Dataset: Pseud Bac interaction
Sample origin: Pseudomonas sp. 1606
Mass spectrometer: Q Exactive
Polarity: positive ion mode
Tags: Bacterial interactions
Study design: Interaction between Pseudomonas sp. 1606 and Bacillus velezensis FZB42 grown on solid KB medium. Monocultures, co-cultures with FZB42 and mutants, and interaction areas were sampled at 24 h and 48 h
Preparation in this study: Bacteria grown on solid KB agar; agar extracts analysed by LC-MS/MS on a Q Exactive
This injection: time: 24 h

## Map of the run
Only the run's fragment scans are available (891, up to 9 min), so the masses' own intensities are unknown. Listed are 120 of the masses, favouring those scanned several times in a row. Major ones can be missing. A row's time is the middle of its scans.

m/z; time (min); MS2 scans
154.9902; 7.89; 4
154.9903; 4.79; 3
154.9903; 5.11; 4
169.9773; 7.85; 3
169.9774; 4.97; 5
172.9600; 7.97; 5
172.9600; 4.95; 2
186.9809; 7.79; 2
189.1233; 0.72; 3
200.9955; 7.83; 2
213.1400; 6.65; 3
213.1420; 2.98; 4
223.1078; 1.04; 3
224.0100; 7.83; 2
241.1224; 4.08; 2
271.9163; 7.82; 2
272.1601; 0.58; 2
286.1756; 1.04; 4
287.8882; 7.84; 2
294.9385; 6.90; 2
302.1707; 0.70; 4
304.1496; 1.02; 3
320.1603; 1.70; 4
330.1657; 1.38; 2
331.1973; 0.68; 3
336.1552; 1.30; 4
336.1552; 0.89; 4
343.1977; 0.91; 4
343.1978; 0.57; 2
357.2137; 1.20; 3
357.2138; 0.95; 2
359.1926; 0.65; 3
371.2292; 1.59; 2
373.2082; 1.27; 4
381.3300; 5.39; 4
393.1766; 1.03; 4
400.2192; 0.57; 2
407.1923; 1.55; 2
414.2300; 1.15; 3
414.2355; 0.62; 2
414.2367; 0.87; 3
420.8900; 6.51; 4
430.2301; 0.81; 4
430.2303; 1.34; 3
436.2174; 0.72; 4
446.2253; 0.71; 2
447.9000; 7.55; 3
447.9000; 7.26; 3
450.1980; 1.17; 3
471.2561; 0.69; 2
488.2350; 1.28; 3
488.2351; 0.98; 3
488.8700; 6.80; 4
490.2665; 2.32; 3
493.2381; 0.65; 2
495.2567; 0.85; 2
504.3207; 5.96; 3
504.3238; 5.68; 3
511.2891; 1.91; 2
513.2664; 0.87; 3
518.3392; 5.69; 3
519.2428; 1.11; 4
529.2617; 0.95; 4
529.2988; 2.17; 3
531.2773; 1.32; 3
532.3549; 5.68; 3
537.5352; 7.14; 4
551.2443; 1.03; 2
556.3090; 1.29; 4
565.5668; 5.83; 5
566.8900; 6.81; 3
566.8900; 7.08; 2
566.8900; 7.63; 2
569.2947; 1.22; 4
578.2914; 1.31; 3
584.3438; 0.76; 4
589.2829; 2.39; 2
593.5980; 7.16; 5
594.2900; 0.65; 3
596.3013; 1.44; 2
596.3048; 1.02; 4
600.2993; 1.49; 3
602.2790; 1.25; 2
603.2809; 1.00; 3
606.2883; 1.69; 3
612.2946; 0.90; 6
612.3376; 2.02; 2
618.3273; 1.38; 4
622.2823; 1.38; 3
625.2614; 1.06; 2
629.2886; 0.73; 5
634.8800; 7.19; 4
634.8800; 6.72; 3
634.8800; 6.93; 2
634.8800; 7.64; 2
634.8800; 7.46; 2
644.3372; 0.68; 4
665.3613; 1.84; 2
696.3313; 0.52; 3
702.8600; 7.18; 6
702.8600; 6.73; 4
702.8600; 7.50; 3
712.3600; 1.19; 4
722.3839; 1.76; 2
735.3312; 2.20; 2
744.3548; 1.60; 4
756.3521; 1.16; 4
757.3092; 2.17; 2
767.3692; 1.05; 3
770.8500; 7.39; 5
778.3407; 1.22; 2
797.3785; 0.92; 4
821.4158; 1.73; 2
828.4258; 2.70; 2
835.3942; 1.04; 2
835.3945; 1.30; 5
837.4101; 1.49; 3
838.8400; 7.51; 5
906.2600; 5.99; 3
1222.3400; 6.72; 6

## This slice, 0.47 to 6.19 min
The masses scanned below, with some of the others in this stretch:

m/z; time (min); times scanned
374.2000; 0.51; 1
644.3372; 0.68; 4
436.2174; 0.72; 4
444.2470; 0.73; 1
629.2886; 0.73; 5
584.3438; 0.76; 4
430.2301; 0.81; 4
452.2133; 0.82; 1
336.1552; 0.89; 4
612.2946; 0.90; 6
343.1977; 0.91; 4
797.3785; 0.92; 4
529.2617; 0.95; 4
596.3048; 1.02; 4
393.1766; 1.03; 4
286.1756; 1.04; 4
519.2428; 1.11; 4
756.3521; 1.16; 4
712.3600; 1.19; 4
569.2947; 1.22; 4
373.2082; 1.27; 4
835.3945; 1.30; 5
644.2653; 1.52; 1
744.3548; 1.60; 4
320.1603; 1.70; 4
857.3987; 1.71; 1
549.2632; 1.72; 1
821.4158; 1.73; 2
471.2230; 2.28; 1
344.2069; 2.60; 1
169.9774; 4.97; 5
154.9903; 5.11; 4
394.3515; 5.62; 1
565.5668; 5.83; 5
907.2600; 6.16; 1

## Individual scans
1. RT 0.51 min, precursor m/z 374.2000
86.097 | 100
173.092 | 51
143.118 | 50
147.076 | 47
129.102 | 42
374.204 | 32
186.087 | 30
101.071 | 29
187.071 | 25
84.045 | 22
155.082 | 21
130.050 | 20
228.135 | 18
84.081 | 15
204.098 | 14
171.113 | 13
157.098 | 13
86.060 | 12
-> Low-mass fragments fit 173.092 C7H13N2O3+, 171.113 C8H15N2O2+, 155.082 C7H11N2O2+, 147.076 C5H11N2O3+, 143.118 C7H15N2O+, 130.050 C5H8NO3+, 101.071 C4H9N2O+, 86.097 C5H12N+, 86.060 C4H8NO+, 84.081 C5H10N+, 84.045 C4H6NO+. Commonly read as 86.097 (leucine or isoleucine immonium), 84.081 (lysine or pipecolate immonium), 84.045 (glutamate or glutamine fragment), though other structures fit.

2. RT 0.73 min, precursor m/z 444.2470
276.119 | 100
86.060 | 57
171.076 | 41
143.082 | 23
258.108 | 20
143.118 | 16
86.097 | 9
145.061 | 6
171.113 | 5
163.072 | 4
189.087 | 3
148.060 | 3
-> Low-mass fragments fit 171.076 C7H11N2O3+, 145.061 C5H9N2O3+, 143.082 C6H11N2O2+, 86.097 C5H12N+, 86.060 C4H8NO+.

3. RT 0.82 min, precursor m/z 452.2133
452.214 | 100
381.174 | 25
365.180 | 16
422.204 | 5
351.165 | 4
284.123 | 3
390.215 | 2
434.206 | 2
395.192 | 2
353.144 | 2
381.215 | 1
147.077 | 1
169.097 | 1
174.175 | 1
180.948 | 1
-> Ion formula probably C18H31N5NaO7+. Another ion of the same compound would help confirm this.
Peak assignments:
- 452.214: C18H31N5NaO7+ (precursor)
- 381.215: C18H29N4O5+ (loss of H2NNaO2)
- 381.174: C15H26N4NaO6+ (loss of C3H5NO)
- 365.180: C15H26N4NaO5+ (loss of C3H5NO2)
- 169.097: C8H13N2O2+
- 147.077: C5H11N2O3+

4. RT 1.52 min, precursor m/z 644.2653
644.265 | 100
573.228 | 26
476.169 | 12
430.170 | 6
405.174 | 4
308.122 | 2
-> C27H39N7NaO10+; most likely C27H39N7O10 as [M+Na]+. No structure assigned. Class: Polypeptides. Another ion of the same compound would help confirm this.

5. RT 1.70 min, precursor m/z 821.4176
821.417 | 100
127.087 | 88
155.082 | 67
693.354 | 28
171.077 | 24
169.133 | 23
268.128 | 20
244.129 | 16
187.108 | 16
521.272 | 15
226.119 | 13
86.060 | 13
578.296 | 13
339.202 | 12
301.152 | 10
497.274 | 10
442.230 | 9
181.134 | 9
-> C36H57N10O12+; most likely C36H56N10O12 as [M+H]+. No structure assigned. This scan alone may not settle the call.
Peak assignments:
- 821.417: C36H57N10O12+ (precursor)
- 268.128: C12H18N3O4+
- 244.129: C10H18N3O4+
- 226.119: C10H16N3O3+
- 187.108: C8H15N2O3+
- 181.134: C10H17N2O+
- 171.077: C7H11N2O3+
- 169.133: C9H17N2O+
- 155.082: C7H11N2O2+
- 127.087: C6H11N2O+
- 86.060: C4H8NO+

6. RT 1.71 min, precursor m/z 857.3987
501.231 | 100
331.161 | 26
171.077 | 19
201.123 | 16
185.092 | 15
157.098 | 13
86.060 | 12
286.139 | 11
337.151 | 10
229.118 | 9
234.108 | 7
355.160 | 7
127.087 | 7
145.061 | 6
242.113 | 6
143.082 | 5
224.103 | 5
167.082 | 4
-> C35H57N10O15+; most likely C35H56N10O15 as [M+H]+. No structure assigned.
Peak assignments:
- 286.139: C12H20N3O5+
- 242.113: C10H16N3O4+
- 234.108: C8H16N3O5+
- 229.118: C10H17N2O4+
- 224.103: C10H14N3O3+
- 201.123: C9H17N2O3+
- 185.092: C8H13N2O3+
- 171.077: C7H11N2O3+
- 167.082: C8H11N2O2+
- 157.098: C7H13N2O2+
- 145.061: C5H9N2O3+
- 143.082: C6H11N2O2+
- 127.087: C6H11N2O+
- 86.060: C4H8NO+

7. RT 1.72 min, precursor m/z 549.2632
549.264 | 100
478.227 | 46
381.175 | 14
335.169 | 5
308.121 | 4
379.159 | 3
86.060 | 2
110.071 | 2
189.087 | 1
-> C23H38N6NaO8+; most likely C23H38N6O8 as [M+Na]+. No structure assigned. Another ion of the same compound would help confirm this.

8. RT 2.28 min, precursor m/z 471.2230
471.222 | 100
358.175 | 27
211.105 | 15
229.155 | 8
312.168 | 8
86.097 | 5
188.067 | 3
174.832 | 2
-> C22H32N4NaO6+; most likely C22H32N4O6 as [M+Na]+. No structure assigned. Another ion of the same compound would help confirm this.
Peak assignments:
- 471.222: C22H32N4NaO6+ (precursor)
- 312.168: C16H23N3NaO2+ (loss of C6H9NO4)
- 229.155: C11H21N2O3+
- 211.105: C8H16N2NaO3+
- 188.067: C6H10N3O4+
- 86.097: C5H12N+

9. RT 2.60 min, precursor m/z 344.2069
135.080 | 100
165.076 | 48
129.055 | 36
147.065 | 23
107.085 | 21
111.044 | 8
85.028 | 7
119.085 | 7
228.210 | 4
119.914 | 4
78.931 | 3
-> Ion formula probably C17H30NO6+.
Peak assignments:
- 165.076: C6H13O5+ (loss of C11H17NO)
- 147.065: C6H11O4+ (loss of C11H19NO2)
- 135.080: C9H11O+
- 129.055: C6H9O3+
- 119.085: C9H11+
- 111.044: C6H7O2+
- 107.085: C8H11+
- 85.028: C4H5O2+

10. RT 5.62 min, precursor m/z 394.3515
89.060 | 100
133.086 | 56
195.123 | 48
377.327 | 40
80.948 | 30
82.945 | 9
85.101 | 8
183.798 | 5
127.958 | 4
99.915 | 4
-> C21H48NO5+; most likely C21H44O5 as [M+NH4]+. No structure assigned. Class: Organooxygen compounds. This scan alone may not settle the call.
Chance of each structure for C21H44O5 [M+NH4]+:
- 2-[2-[2-(2-tridecoxyethoxy)ethoxy]ethoxy]ethanol, CCCCCCCCCCCCCOCCOCCOCCOCCO: 0.12
- 2-[2-[2-(2-tridecan-7-yloxyethoxy)ethoxy]ethoxy]ethanol, CCCCCCC(CCCCCC)OCCOCCOCCOCCO: 0.06
- CCCCCCCCCCCC(C)OCCOCCOCCOCCO (in silico): 0.04
- other: 0.78
Peak assignments:
- 377.327: C21H45O5+ (loss of NH3)
- 195.123: C8H19O5+ (loss of C13H29N)
- 85.101: C6H13+

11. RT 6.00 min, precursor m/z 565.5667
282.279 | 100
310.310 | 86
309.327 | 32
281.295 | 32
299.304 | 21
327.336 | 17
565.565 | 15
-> Likely N-[2-(hexadecanoylamino)ethyl]octadecanamide, CCCCCCCCCCCCCCCCCC(=O)NCCNC(=O)CCCCCCCCCCCCCCC or a close isomer (C36H72N2O2, [M+H]+).
Peak assignments:
- 565.565: C36H73N2O2+ (precursor)
- 327.336: C20H43N2O+
- 310.310: C20H40NO+
- 309.327: C20H41N2+
- 299.304: C18H39N2O+
- 282.279: C18H36NO+
- 281.295: C18H37N2+

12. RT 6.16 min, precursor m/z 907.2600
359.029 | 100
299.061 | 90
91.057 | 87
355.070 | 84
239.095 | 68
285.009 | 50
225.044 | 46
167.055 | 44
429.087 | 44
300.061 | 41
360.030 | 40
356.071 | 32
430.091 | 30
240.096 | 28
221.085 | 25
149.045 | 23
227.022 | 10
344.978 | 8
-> Reads as siloxane background ion.

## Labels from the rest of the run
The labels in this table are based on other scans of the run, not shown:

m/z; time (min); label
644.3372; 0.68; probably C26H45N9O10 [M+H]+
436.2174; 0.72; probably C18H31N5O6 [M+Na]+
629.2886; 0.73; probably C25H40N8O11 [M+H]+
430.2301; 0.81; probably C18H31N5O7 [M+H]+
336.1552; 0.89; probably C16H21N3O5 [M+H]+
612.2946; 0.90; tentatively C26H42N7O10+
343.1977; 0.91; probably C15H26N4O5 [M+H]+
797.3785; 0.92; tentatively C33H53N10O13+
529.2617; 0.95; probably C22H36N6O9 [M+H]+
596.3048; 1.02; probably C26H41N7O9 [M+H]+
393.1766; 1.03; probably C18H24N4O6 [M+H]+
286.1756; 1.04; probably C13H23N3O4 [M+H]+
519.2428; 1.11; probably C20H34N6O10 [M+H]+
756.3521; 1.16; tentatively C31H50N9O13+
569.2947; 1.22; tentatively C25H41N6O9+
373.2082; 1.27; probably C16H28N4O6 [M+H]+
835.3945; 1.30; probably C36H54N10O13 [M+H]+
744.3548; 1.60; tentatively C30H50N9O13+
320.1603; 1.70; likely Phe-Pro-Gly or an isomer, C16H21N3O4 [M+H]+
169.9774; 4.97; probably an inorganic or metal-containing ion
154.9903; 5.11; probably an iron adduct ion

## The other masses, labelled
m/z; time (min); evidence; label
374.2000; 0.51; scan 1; no label
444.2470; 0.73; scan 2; no label
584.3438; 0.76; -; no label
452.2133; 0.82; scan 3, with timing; probably [M+Na]+ of the molecule that gives 430.2301 (C18H31N5O7)
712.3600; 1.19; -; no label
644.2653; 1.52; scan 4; probably C27H39N7O10 [M+Na]+
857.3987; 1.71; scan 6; probably C35H56N10O15 [M+H]+
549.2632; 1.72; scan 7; probably C23H38N6O8 [M+Na]+
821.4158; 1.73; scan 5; probably C36H56N10O12 [M+H]+
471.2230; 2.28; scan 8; probably C22H32N4O6 [M+Na]+
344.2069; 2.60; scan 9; tentatively C17H30NO6+
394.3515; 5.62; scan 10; probably C21H44O5 [M+NH4]+
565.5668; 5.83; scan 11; likely N-[2-(hexadecanoylamino)ethyl]octadecanamide or an isomer, C36H72N2O2 [M+H]+, usually a lab contaminant
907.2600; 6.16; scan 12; probably a siloxane background ion

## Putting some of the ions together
- At 0.81 min, 2 masses probably come from one molecule, C18H31N5O7: 430.2301 [M+H]+ and 452.2133 [M+Na]+.